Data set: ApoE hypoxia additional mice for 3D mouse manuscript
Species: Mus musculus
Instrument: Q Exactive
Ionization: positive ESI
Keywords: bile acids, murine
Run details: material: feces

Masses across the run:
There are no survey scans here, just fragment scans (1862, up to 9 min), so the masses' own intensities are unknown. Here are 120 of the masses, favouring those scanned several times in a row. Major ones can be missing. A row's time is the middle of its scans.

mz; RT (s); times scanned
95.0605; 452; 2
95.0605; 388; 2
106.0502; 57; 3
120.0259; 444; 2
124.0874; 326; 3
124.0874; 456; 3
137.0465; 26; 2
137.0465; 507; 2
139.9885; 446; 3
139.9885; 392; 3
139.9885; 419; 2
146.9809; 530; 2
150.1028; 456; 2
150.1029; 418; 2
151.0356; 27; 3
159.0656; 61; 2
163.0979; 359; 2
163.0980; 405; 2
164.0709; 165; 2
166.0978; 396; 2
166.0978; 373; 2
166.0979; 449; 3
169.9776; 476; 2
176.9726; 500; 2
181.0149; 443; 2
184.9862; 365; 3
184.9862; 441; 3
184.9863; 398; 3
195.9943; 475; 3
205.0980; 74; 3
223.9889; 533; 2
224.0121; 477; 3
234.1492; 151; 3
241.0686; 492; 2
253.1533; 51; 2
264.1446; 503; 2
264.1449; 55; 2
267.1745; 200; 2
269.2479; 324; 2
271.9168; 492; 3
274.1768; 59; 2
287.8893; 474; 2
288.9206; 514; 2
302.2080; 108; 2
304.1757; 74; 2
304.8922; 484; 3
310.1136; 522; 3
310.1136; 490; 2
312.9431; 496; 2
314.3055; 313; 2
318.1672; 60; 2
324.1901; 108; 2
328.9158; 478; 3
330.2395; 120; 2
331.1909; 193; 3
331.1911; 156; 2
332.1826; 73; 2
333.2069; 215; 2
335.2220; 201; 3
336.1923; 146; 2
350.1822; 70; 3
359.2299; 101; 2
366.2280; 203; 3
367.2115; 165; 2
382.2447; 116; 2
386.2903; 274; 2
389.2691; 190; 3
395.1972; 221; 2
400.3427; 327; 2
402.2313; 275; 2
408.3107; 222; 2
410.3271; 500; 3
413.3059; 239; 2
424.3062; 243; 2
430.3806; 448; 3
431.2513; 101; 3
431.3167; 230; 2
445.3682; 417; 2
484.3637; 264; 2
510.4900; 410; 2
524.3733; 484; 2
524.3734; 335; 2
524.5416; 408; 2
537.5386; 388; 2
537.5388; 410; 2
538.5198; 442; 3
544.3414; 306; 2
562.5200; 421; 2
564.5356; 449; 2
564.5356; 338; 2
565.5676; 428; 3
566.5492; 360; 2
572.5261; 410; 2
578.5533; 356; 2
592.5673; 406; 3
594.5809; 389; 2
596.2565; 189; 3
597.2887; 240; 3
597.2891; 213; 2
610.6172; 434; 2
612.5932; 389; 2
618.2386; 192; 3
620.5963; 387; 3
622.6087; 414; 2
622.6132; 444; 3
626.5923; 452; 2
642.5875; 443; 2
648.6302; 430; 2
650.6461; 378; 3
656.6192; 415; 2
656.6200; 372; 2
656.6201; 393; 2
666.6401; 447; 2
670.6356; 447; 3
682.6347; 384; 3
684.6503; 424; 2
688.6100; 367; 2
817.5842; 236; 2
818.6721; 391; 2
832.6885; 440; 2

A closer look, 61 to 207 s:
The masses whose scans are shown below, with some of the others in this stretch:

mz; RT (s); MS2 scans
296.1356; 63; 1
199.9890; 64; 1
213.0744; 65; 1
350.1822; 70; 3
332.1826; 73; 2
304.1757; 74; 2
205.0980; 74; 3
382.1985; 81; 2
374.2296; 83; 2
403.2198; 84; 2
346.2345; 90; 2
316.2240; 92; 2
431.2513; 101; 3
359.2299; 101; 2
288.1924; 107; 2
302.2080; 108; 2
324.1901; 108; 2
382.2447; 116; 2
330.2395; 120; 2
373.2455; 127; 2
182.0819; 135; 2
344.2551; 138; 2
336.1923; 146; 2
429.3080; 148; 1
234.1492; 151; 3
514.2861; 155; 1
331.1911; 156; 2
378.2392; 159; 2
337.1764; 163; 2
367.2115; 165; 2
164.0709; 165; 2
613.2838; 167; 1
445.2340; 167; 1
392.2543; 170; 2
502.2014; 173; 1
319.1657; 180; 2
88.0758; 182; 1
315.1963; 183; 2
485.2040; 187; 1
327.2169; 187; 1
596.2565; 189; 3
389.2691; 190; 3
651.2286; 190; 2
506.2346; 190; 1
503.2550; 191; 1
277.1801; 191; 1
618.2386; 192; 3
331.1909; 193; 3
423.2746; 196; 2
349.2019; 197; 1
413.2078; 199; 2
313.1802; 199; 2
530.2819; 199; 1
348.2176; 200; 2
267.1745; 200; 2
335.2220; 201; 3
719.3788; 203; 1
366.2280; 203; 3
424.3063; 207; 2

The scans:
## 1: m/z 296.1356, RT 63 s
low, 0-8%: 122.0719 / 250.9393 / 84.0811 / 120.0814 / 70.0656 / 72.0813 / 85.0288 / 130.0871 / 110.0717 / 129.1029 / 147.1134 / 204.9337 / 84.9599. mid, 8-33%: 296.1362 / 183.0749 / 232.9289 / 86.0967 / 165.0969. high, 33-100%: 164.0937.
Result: Tentatively N6,N6-Dimethyladenosine, CN(C)c1ncnc2c1ncn2C1OC(CO)C(O)C1O or a related isomer (C12H17N5O4, [M+H]+). Estimated probability 0.53. Class: Purine nucleosides.
Annotated peaks:
- 86.0967 = C5H12N+
- 122.0719 = C6H8N3+
- 164.0937 = C7H10N5+
- 183.0749 = C6H9N5O2+•
- 296.1362 = C12H18N5O4+ precursor
Ranked candidates for C12H17N5O4 [M+H]+:
- N6,N6-Dimethyladenosine, CN(C)c1ncnc2c1ncn2C1OC(CO)C(O)C1O: 0.37
- n6-ethyladenosine, CCNc1ncnc2c1ncn2C1OC(CO)C(O)C1O: 0.11
- not listed: 0.52

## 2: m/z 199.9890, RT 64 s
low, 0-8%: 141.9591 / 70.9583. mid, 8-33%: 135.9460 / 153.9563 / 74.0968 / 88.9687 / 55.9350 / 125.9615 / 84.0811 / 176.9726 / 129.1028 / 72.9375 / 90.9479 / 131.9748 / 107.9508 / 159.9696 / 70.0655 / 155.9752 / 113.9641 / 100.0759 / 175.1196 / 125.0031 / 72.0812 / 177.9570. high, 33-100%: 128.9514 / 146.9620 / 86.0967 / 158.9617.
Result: Likely inorganic or metal-containing ion. Estimated probability 0.80.

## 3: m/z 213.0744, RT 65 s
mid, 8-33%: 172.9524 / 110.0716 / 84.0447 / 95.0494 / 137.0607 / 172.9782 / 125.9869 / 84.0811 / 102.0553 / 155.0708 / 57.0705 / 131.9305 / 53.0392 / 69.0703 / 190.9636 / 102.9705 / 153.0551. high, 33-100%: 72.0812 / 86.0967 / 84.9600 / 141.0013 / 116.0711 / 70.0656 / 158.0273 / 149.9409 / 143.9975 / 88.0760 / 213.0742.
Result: Ion formula probably C6H14KN4O2+. The call may need more than this one scan. Estimated probability 0.70.
Annotated peaks:
- 53.0392 = C4H5+
- 57.0705 = C4H9+
- 70.0656 = C4H8N+
- 72.0812 = C4H10N+
- 84.0447 = C4H6NO+
- 84.0811 = C5H10N+
- 86.0967 = C5H12N+
- 88.0760 = C4H10NO+
- 102.0553 = C4H8NO2+
- 102.9705 = C3KN2+
- 110.0716 = C5H8N3+
- 116.0711 = C5H10NO2+ loss of CH4KN3
- 153.0551 = C4H10KN4+ loss of C2H4O2
- 213.0742 = C6H14KN4O2+ precursor
Ranked candidates for C6H14N4O2 [M+K]+:
- Arginine, NC(N)=NCCCC(N)C(=O)O: 0.21
- not listed: 0.79

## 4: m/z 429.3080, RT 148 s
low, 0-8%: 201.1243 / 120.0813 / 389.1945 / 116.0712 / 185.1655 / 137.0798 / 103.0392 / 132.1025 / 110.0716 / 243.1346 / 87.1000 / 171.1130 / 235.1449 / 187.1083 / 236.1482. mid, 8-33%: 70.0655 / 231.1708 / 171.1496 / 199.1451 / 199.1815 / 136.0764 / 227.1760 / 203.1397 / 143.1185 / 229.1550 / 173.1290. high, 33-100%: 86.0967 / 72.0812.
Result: C21H41N4O5+; most likely C21H40N4O5 as [M+H]+. No structure assigned. Estimated probability 0.93.
Annotated peaks:
- 70.0655 = C4H8N+
- 72.0812 = C4H10N+
- 86.0967 = C5H12N+
- 103.0392 = C4H7O3+
- 110.0716 = C5H8N3+
- 116.0712 = C5H10NO2+
- 120.0813 = C8H10N+
- 132.1025 = C6H14NO2+
- 136.0764 = C8H10NO+
- 143.1185 = C7H15N2O+
- 171.1496 = C9H19N2O+
- 173.1290 = C8H17N2O2+
- 185.1655 = C10H21N2O+
- 199.1451 = C10H19N2O2+
- 199.1815 = C11H23N2O+
- 201.1243 = C9H17N2O3+
- 203.1397 = C9H19N2O3+
- 227.1760 = C12H23N2O2+
- 229.1550 = C11H21N2O3+
- 231.1708 = C11H23N2O3+
- 243.1346 = C11H19N2O4+

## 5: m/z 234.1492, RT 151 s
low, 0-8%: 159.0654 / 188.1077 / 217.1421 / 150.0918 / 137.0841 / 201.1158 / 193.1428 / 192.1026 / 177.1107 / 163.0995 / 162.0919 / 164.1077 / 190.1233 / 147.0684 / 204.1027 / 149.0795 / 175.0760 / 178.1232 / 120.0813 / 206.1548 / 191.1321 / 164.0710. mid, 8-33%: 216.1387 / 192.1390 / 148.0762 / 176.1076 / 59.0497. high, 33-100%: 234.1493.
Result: The ion is C14H20NO2+. Estimated probability 0.97.
Annotated peaks:
- 59.0497 = C3H7O+
- 120.0813 = C8H10N+
- 137.0841 = C8H11NO+•
- 148.0762 = C9H10NO+ loss of C5H10O
- 150.0918 = C9H12NO+ loss of C5H8O
- 162.0919 = C10H12NO+ loss of C4H8O
- 164.0710 = C9H10NO2+ loss of C5H10
- 164.1077 = C10H14NO+ loss of C4H6O
- 175.0760 = C11H11O2+ loss of C3H9N
- 176.1076 = C11H14NO+ loss of C3H6O
- 178.1232 = C11H16NO+ loss of C3H4O
- 188.1077 = C12H14NO+ loss of C2H6O
- 190.1233 = C12H16NO+ loss of C2H4O
- 192.1026 = C11H14NO2+ loss of C3H6
- 192.1390 = C12H18NO+ loss of C2H2O
- 201.1158 = C13H15NO+•
- 204.1027 = C12H14NO2+ loss of C2H6
- 206.1548 = C13H20NO+ loss of CO
- 216.1387 = C14H18NO+ loss of H2O
- 234.1493 = C14H20NO2+ precursor

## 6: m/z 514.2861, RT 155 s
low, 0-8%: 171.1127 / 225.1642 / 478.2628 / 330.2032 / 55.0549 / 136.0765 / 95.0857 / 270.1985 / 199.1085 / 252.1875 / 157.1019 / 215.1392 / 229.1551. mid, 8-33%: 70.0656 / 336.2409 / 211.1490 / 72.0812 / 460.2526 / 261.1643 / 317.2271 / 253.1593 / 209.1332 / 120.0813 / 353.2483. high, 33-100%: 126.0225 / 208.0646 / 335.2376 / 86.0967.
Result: The ion is C26H44NO7S+. Estimated probability 1.00.
Annotated peaks:
- 55.0549 = C4H7+
- 70.0656 = C4H8N+
- 72.0812 = C4H10N+
- 86.0967 = C5H12N+
- 95.0857 = C7H11+
- 120.0813 = C8H10N+
- 126.0225 = C2H8NO3S+
- 136.0765 = C8H10NO+
- 157.1019 = C12H13+
- 208.0646 = C7H14NO4S+
- 209.1332 = C16H17+
- 211.1490 = C16H19+
- 225.1642 = C17H21+
- 253.1593 = C18H21O+
- 261.1643 = C20H21+
- 317.2271 = C24H29+
- 335.2376 = C24H31O+
- 353.2483 = C24H33O2+
- 460.2526 = C26H38NO4S+ loss of 3 H2O
- 478.2628 = C26H40NO5S+ loss of 2 H2O

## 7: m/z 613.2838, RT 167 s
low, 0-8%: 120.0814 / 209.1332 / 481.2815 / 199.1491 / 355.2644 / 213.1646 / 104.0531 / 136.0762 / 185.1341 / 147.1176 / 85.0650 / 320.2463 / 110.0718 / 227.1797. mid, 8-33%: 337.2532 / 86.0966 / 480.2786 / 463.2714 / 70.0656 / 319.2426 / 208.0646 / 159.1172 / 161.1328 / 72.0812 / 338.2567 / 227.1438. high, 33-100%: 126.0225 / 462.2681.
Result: C26H49N2O10S2+; most likely C26H45NO10S2 as [M+NH4]+. No structure assigned. Estimated probability 0.90. Class: Steroids and steroid derivatives.
Annotated peaks:
- 70.0656 = C4H8N+
- 72.0812 = C4H10N+
- 85.0650 = C5H9O+
- 86.0966 = C5H12N+
- 104.0531 = C4H10NS+
- 120.0814 = C8H10N+
- 126.0225 = C2H8NO3S+
- 136.0762 = C8H10NO+
- 147.1176 = C11H15+
- 159.1172 = C12H15+
- 161.1328 = C12H17+
- 199.1491 = C15H19+
- 208.0646 = C7H14NO4S+
- 213.1646 = C16H21+
- 227.1438 = C16H19O+
- 227.1797 = C17H23+
- 355.2644 = C24H35O2+
Ranked candidates for C26H45NO10S2 [M+NH4]+:
- CC(CCC(=O)NCCS(=O)(=O)O)C1CCC2C3C(OS(=O)(=O)O)C(O)C4CC(O)CCC4(C)C3CCC12C: 0.14
- not listed: 0.86

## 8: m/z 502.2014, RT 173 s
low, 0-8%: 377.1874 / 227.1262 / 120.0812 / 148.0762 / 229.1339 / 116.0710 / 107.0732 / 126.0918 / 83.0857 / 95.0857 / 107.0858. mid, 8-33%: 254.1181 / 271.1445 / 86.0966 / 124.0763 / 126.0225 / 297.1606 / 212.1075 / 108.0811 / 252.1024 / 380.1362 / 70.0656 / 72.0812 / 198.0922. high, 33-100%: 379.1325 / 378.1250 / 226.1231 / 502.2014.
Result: Formula candidates: C25H32N3O6S+ 0.37. Low-mass fragments fit 124.0763 C7H10NO+, 120.0812 C8H10N+, 116.0710 C5H10NO2+, 108.0811 C7H10N+, 86.0966 C5H12N+, 72.0812 C4H10N+, 70.0656 C4H8N+. Commonly read as 86.0966 (leucine or isoleucine immonium), though other structures fit.

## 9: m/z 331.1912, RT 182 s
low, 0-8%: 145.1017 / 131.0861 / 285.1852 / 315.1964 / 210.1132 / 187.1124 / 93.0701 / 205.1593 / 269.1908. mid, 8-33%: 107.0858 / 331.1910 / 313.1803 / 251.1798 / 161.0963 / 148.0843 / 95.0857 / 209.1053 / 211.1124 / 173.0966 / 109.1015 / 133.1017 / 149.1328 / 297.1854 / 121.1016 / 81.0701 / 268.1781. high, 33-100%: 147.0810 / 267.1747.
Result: The ion is C20H27O4+. Estimated probability 1.00.
Annotated peaks:
- 81.0701 = C6H9+
- 93.0701 = C7H9+
- 95.0857 = C7H11+
- 107.0858 = C8H11+
- 109.1015 = C8H13+
- 121.1016 = C9H13+
- 131.0861 = C10H11+
- 133.1017 = C10H13+
- 145.1017 = C11H13+
- 147.0810 = C10H11O+
- 149.1328 = C11H17+
- 161.0963 = C11H13O+
- 173.0966 = C12H13O+
- 187.1124 = C13H15O+
- 205.1593 = C14H21O+
- 211.1124 = C15H15O+
- 251.1798 = C19H23+ loss of CH4O4
- 267.1747 = C19H23O+ loss of CH2O2 + H2O
- 269.1908 = C19H25O+ loss of CH2O3
- 285.1852 = C19H25O2+ loss of CH2O2
- 313.1803 = C20H25O3+ loss of H2O
- 331.1910 = C20H27O4+ precursor

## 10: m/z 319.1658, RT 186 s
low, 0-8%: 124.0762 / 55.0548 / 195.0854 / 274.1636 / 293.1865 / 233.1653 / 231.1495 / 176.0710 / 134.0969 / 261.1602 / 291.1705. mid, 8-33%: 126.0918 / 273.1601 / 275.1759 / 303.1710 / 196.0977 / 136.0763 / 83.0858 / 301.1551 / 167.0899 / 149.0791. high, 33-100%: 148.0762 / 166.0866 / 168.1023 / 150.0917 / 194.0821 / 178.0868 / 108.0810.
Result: The ion is C17H23N2O4+. Estimated probability 0.99.
Annotated peaks:
- 55.0548 = C4H7+
- 83.0858 = C6H11+
- 108.0810 = C7H10N+
- 124.0762 = C7H10NO+
- 126.0918 = C7H12NO+
- 136.0763 = C8H10NO+
- 148.0762 = C9H10NO+
- 150.0917 = C9H12NO+
- 166.0866 = C9H12NO2+
- 168.1023 = C9H14NO2+
- 176.0710 = C10H10NO2+
- 178.0868 = C10H12NO2+
- 194.0821 = C10H12NO3+
- 196.0977 = C10H14NO3+
- 231.1495 = C14H19N2O+ loss of C3H4O3
- 233.1653 = C14H21N2O+ loss of C3H2O3
- 273.1601 = C16H21N2O2+ loss of CH2O2
- 275.1759 = C16H23N2O2+ loss of CO2
- 301.1551 = C17H21N2O3+ loss of H2O

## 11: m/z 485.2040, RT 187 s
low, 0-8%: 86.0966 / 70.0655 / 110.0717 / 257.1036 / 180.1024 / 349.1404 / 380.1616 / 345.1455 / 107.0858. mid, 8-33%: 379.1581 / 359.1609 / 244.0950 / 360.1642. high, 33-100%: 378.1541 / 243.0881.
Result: Formula candidates: C24H29N4O7+ 0.16. Low-mass fragments fit 86.0966 C5H12N+, 70.0655 C4H8N+.

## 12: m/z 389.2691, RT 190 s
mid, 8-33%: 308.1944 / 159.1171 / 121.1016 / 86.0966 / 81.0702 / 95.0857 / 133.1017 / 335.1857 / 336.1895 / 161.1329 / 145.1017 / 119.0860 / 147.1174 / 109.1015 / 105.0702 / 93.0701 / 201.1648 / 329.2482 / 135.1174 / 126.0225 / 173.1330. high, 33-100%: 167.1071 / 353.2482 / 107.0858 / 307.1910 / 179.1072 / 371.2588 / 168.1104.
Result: Precursor ion composition C24H37O4+; no structure assigned.
Annotated peaks:
- 81.0702 = C6H9+
- 93.0701 = C7H9+
- 95.0857 = C7H11+
- 105.0702 = C8H9+
- 107.0858 = C8H11+
- 109.1015 = C8H13+
- 119.0860 = C9H11+
- 121.1016 = C9H13+
- 133.1017 = C10H13+
- 135.1174 = C10H15+
- 145.1017 = C11H13+
- 147.1174 = C11H15+
- 159.1171 = C12H15+
- 161.1329 = C12H17+
- 167.1071 = C10H15O2+
- 173.1330 = C13H17+
- 179.1072 = C11H15O2+
- 201.1648 = C15H21+
- 307.1910 = C18H27O4+ loss of C6H10
- 329.2482 = C22H33O2+ loss of C2H4O2
- 353.2482 = C24H33O2+ loss of 2 H2O
- 371.2588 = C24H35O3+ loss of H2O

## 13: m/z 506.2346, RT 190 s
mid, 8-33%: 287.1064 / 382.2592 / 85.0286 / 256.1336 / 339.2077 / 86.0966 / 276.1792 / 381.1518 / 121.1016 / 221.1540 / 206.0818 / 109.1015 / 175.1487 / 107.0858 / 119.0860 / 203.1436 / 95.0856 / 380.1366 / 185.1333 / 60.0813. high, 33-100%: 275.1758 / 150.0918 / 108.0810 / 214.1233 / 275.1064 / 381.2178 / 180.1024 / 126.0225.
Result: Low-mass fragments fit 150.0918 C9H12NO+, 121.1016 C9H13+, 119.0860 C9H11+, 109.1015 C8H13+, 108.0810 C7H10N+, 107.0858 C8H11+, 95.0856 C7H11+, 86.0966 C5H12N+, 85.0286 C4H5O2+, 60.0813 C3H10N+. Commonly read as 86.0966 (leucine or isoleucine immonium), 85.0286 (the acylcarnitine marker), though other structures fit.

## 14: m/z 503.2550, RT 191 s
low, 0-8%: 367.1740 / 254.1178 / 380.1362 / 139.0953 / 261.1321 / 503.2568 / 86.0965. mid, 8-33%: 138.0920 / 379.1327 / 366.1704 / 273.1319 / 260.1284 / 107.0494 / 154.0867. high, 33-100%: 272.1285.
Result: Low-mass fragments fit 154.0867 C8H12NO2+, 138.0920 C8H12NO+, 107.0494 C7H7O+.

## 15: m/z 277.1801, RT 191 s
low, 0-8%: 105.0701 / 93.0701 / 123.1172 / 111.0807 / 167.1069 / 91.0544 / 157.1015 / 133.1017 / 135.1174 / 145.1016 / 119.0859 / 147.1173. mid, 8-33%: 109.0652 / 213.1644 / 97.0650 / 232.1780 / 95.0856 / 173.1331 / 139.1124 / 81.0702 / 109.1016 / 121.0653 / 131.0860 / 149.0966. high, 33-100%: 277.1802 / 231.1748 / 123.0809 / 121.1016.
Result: Tentatively 13-Keto-8(14)-Podocarpen-18-oic acid, CC1(C(=O)O)CCCC2(C)C3CCC(=O)C=C3CCC12 (C17H24O3, [M+H]+). Estimated probability 0.60.
Annotated peaks:
- 81.0702 = C6H9+
- 91.0544 = C7H7+
- 93.0701 = C7H9+
- 95.0856 = C7H11+
- 97.0650 = C6H9O+
- 105.0701 = C8H9+
- 109.0652 = C7H9O+
- 109.1016 = C8H13+
- 111.0807 = C7H11O+
- 119.0859 = C9H11+
- 121.0653 = C8H9O+
- 121.1016 = C9H13+
- 123.0809 = C8H11O+
- 123.1172 = C9H15+
- 131.0860 = C10H11+
- 133.1017 = C10H13+
- 135.1174 = C10H15+
- 139.1124 = C9H15O+
- 145.1016 = C11H13+
- 147.1173 = C11H15+
- 149.0966 = C10H13O+
- 157.1015 = C12H13+
- 167.1069 = C10H15O2+
- 173.1331 = C13H17+
- 213.1644 = C16H21+ loss of CH2O2 + H2O
- 231.1748 = C16H23O+ loss of CH2O2
- 277.1802 = C17H25O3+ precursor
Ranked candidates for C17H24O3 [M+H]+:
- 13-Keto-8(14)-Podocarpen-18-oic acid, CC1(C(=O)O)CCCC2(C)C3CCC(=O)C=C3CCC12: 0.60
- not listed: 0.40

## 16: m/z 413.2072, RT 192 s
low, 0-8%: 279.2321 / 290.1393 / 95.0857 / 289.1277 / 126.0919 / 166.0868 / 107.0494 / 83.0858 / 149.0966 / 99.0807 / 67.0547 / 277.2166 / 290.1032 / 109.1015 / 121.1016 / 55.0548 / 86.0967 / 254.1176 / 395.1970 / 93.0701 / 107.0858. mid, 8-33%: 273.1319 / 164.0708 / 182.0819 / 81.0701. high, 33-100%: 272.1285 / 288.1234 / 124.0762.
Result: Ion formula probably C23H29N2O5+. Estimated probability 0.69.
Annotated peaks:
- 67.0547 = C5H7+
- 81.0701 = C6H9+
- 83.0858 = C6H11+
- 95.0857 = C7H11+
- 99.0807 = C6H11O+
- 107.0494 = C7H7O+
- 109.1015 = C8H13+
- 124.0762 = C7H10NO+
- 126.0919 = C7H12NO+
- 149.0966 = C10H13O+
- 164.0708 = C9H10NO2+
- 166.0868 = C9H12NO2+
- 182.0819 = C9H12NO3+
- 272.1285 = C16H18NO3+
- 288.1234 = C16H18NO4+
- 290.1032 = C15H16NO5+
- 290.1393 = C16H20NO4+

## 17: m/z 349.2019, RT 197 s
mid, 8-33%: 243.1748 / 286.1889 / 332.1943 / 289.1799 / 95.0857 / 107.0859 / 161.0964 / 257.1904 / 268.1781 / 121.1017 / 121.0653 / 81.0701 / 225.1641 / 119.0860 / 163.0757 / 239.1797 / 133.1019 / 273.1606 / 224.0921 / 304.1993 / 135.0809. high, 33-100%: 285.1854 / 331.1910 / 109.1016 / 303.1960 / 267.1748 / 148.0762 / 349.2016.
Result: The ion is C20H29O5+. Estimated probability 1.00.
Annotated peaks:
- 81.0701 = C6H9+
- 95.0857 = C7H11+
- 107.0859 = C8H11+
- 109.1016 = C8H13+
- 119.0860 = C9H11+
- 121.0653 = C8H9O+
- 121.1017 = C9H13+
- 133.1019 = C10H13+
- 135.0809 = C9H11O+
- 161.0964 = C11H13O+
- 163.0757 = C10H11O2+
- 225.1641 = C17H21+
- 239.1797 = C18H23+
- 243.1748 = C17H23O+
- 257.1904 = C18H25O+ loss of C2H4O4
- 267.1748 = C19H23O+
- 285.1854 = C19H25O2+ loss of CH2O2 + H2O
- 289.1799 = C18H25O3+ loss of C2H4O2
- 303.1960 = C19H27O3+ loss of CH2O2
- 331.1910 = C20H27O4+ loss of H2O
- 349.2016 = C20H29O5+ precursor

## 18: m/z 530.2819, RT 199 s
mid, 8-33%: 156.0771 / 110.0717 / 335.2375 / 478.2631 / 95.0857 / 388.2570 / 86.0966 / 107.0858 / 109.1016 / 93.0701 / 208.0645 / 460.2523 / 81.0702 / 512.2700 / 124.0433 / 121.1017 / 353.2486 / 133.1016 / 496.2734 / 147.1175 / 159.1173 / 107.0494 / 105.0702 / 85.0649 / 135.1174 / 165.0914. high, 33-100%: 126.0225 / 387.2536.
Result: Ion formula probably C26H44NO8S+. Estimated probability 0.88.
Annotated peaks:
- 81.0702 = C6H9+
- 85.0649 = C5H9O+
- 86.0966 = C5H12N+
- 93.0701 = C7H9+
- 95.0857 = C7H11+
- 105.0702 = C8H9+
- 107.0494 = C7H7O+
- 107.0858 = C8H11+
- 109.1016 = C8H13+
- 121.1017 = C9H13+
- 124.0433 = C3H10NO2S+
- 126.0225 = C2H8NO3S+
- 133.1016 = C10H13+
- 135.1174 = C10H15+
- 147.1175 = C11H15+
- 159.1173 = C12H15+
- 165.0914 = C10H13O2+
- 208.0645 = C7H14NO4S+
- 335.2375 = C24H31O+
- 353.2486 = C24H33O2+
- 387.2536 = C24H35O4+
- 512.2700 = C26H42NO7S+ loss of H2O

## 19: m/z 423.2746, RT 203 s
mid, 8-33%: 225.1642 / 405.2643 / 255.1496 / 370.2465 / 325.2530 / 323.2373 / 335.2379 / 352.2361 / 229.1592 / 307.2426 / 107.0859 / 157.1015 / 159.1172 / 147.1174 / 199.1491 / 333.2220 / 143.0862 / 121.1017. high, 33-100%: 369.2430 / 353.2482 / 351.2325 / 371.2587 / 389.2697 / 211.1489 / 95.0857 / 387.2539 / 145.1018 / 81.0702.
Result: C24H39O6+; most likely C24H38O6 as [M+H]+. No structure assigned. Estimated probability 0.95.
Annotated peaks:
- 81.0702 = C6H9+
- 95.0857 = C7H11+
- 107.0859 = C8H11+
- 121.1017 = C9H13+
- 143.0862 = C11H11+
- 145.1018 = C11H13+
- 147.1174 = C11H15+
- 157.1015 = C12H13+
- 159.1172 = C12H15+
- 199.1491 = C15H19+
- 211.1489 = C16H19+
- 225.1642 = C17H21+
- 229.1592 = C16H21O+
- 307.2426 = C23H31+
- 323.2373 = C23H31O+
- 325.2530 = C23H33O+
- 333.2220 = C24H29O+
- 351.2325 = C24H31O2+
- 369.2430 = C24H33O3+ loss of 3 H2O
- 387.2539 = C24H35O4+ loss of 2 H2O
- 405.2643 = C24H37O5+ loss of H2O
Ranked candidates for C24H38O6 [M+H]+:
- CC(CCC(=O)O)C1CCC2C3C(O)CC4CC(O)CCC4(C)C3C(=O)C(O)C12C: 0.23
- CC(CCC(=O)O)C1CCC2C3C(=O)C(O)C4CC(O)CCC4(C)C3CC(O)C12C: 0.14
- CC(CCC(=O)O)C1CCC2C3C(O)CC4CC(O)CCC4(C)C3(O)CC(=O)C12C: 0.04
- not listed: 0.59

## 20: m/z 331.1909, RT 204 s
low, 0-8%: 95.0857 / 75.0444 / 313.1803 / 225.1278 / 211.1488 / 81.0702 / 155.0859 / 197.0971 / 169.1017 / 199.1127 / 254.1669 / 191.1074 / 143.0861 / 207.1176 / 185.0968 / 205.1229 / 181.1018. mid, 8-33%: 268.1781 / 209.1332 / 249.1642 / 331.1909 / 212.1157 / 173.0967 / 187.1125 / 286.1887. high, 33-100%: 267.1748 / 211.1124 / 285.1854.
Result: The ion is C20H27O4+. Estimated probability 1.00. Class: Prenol lipids.
Annotated peaks:
- 75.0444 = C3H7O2+
- 81.0702 = C6H9+
- 95.0857 = C7H11+
- 155.0859 = C12H11+
- 169.1017 = C13H13+
- 173.0967 = C12H13O+
- 187.1125 = C13H15O+
- 197.0971 = C14H13O+
- 199.1127 = C14H15O+
- 209.1332 = C16H17+
- 211.1124 = C15H15O+
- 211.1488 = C16H19+
- 225.1278 = C16H17O+
- 249.1642 = C19H21+
- 267.1748 = C19H23O+ loss of CH2O2 + H2O
- 285.1854 = C19H25O2+ loss of CH2O2
- 313.1803 = C20H25O3+ loss of H2O
- 331.1909 = C20H27O4+ precursor

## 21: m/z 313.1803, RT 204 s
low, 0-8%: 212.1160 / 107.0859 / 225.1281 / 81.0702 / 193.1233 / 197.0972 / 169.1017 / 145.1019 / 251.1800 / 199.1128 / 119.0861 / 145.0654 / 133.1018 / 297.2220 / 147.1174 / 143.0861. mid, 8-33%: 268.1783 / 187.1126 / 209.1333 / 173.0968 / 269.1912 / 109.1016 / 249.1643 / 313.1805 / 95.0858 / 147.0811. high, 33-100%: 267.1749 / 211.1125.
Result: The ion is C20H25O3+. Estimated probability 1.00.
Annotated peaks:
- 81.0702 = C6H9+
- 95.0858 = C7H11+
- 107.0859 = C8H11+
- 109.1016 = C8H13+
- 119.0861 = C9H11+
- 133.1018 = C10H13+
- 143.0861 = C11H11+
- 145.0654 = C10H9O+
- 145.1019 = C11H13+
- 147.0811 = C10H11O+
- 147.1174 = C11H15+
- 169.1017 = C13H13+
- 173.0968 = C12H13O+
- 187.1126 = C13H15O+
- 193.1233 = C12H17O2+
- 197.0972 = C14H13O+
- 199.1128 = C14H15O+
- 209.1333 = C16H17+
- 211.1125 = C15H15O+
- 225.1281 = C16H17O+ loss of C4H8O2
- 249.1643 = C19H21+ loss of CH2O2 + H2O
- 251.1800 = C19H23+ loss of CH2O3
- 267.1749 = C19H23O+ loss of CH2O2
- 269.1912 = C19H25O+ loss of CO2
- 313.1805 = C20H25O3+ precursor

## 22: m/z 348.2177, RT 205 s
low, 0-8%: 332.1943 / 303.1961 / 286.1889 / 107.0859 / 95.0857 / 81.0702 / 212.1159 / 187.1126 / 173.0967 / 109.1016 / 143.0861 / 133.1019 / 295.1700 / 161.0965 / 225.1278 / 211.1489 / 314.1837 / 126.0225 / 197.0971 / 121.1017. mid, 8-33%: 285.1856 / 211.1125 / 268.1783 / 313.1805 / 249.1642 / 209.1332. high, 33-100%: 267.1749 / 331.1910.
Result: C20H30NO4+; most likely C20H26O4 as [M+NH4]+. No structure assigned. Estimated probability 0.96.
Annotated peaks:
- 81.0702 = C6H9+
- 95.0857 = C7H11+
- 107.0859 = C8H11+
- 109.1016 = C8H13+
- 143.0861 = C11H11+
- 173.0967 = C12H13O+
- 187.1126 = C13H15O+
- 249.1642 = C19H21+
- 267.1749 = C19H23O+
- 285.1856 = C19H25O2+ loss of CH5NO2
- 303.1961 = C19H27O3+ loss of CH3NO
- 313.1805 = C20H25O3+ loss of H2O + NH3
- 331.1910 = C20H27O4+ loss of NH3
Ranked candidates for C20H26O4 [M+NH4]+:
- 15-Hydroxy-7-oxodehydroabietic acid, CC(C)(O)c1ccc2c(c1)C(=O)CC1C(C)(C(=O)O)CCCC21C: 0.12
- C=C1C(=O)C23CCC4C(C)(C(=O)O)CCCC4(C)C2=CCC1(O)C3: 0.05
- C=C1C(=O)C23CCC4C5(C)CCCC4(OC5=O)C2(C)CCC1(O)C3: 0.04
- not listed: 0.79

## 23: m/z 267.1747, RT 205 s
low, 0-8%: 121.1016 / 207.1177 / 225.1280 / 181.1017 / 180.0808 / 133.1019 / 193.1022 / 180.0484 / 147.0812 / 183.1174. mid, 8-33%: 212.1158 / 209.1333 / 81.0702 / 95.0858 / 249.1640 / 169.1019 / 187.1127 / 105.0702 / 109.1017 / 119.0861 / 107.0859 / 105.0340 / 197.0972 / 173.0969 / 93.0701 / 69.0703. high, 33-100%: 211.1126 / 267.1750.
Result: The ion is C19H23O+. Estimated probability 0.99.
Annotated peaks:
- 69.0703 = C5H9+
- 81.0702 = C6H9+
- 93.0701 = C7H9+
- 95.0858 = C7H11+
- 105.0340 = C7H5O+
- 105.0702 = C8H9+
- 107.0859 = C8H11+
- 109.1017 = C8H13+
- 119.0861 = C9H11+
- 121.1016 = C9H13+
- 133.1019 = C10H13+
- 147.0812 = C10H11O+
- 169.1019 = C13H13+ loss of C6H10O
- 173.0969 = C12H13O+ loss of C7H10
- 181.1017 = C14H13+ loss of C5H10O
- 183.1174 = C14H15+ loss of C5H8O
- 187.1127 = C13H15O+ loss of C6H8
- 193.1022 = C15H13+ loss of C4H10O
- 197.0972 = C14H13O+ loss of C5H10
- 207.1177 = C16H15+ loss of C3H8O
- 209.1333 = C16H17+ loss of C3H6O
- 211.1126 = C15H15O+ loss of C4H8
- 225.1280 = C16H17O+ loss of C3H6
- 249.1640 = C19H21+ loss of H2O
- 267.1750 = C19H23O+ precursor

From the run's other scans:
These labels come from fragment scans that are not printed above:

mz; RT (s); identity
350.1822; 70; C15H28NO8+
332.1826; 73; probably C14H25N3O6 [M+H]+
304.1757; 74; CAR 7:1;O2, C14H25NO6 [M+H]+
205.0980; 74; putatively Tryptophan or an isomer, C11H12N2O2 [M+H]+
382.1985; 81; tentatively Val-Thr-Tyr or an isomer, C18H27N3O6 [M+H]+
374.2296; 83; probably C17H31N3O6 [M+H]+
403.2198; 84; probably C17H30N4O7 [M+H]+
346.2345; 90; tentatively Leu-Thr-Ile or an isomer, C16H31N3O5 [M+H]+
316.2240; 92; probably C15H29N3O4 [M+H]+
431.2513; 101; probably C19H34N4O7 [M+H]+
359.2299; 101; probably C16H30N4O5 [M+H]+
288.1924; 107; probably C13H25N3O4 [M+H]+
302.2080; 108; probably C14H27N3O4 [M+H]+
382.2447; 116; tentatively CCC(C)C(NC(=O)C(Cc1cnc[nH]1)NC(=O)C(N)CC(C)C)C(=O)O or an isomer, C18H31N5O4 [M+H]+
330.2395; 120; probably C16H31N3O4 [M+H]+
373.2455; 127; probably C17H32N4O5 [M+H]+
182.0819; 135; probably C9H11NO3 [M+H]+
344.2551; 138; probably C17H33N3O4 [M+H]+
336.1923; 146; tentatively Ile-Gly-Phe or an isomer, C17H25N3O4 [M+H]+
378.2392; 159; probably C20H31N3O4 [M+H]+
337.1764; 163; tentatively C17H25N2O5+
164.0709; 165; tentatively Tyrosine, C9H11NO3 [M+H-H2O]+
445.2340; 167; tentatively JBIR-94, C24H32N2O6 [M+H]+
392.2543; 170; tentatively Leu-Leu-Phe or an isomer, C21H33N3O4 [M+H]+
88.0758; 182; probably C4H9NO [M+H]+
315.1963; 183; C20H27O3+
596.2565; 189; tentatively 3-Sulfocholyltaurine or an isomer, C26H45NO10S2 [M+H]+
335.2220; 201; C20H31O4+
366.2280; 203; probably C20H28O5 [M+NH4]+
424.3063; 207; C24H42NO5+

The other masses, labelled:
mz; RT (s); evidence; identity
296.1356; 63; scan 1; tentatively N6,N6-Dimethyladenosine or an isomer, C12H17N5O4 [M+H]+
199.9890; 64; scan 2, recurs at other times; probably an inorganic or metal-containing ion (perhaps background, or a peak's tail)
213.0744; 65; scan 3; tentatively C6H14KN4O2+
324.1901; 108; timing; probably [M+Na]+ of the molecule that gives 302.2080 (C14H27N3O4)
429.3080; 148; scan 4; probably C21H40N4O5 [M+H]+
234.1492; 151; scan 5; C14H20NO2+
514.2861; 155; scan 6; C26H44NO7S+
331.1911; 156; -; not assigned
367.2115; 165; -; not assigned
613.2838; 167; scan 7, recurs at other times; probably C26H45NO10S2 [M+NH4]+ (perhaps background, or a peak's tail)
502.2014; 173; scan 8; not assigned
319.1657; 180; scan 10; C17H23N2O4+
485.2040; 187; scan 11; not assigned
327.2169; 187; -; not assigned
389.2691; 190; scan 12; C24H37O4+
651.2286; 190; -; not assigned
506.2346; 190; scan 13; not assigned
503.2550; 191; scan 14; not assigned
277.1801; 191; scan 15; tentatively 13-Keto-8(14)-Podocarpen-18-oic acid, C17H24O3 [M+H]+
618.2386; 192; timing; probably [M+Na]+ of the molecule that gives 596.2565 (tentatively 3-Sulfocholyltaurine or an isomer)
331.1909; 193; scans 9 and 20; C20H27O4+
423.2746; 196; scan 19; probably C24H38O6 [M+H]+
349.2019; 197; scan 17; C20H29O5+
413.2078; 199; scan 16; tentatively C23H29N2O5+
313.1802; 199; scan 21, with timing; probably [M+H-2H2O]+ of the molecule that gives 366.2280 (C20H28O5)
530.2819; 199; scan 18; tentatively C26H44NO8S+
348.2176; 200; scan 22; probably C20H26O4 [M+NH4]+
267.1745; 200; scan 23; C19H23O+
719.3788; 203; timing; probably [2M+Na]+ of the molecule that gives 366.2280 (C20H28O5)

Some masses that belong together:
- At 108 s, 2 masses probably come from one molecule, C14H27N3O4: 302.2080 [M+H]+ and 324.1901 [M+Na]+.
- At 189 s, 2 masses probably come from one molecule, tentatively 3-Sulfocholyltaurine or an isomer (C26H45NO10S2): 596.2565 [M+H]+ and 618.2386 [M+Na]+.
- At 203 s, 3 masses probably come from one molecule, C20H28O5: 366.2280 [M+NH4]+, 313.1802 [M+H-2H2O]+ and 719.3788 [2M+Na]+.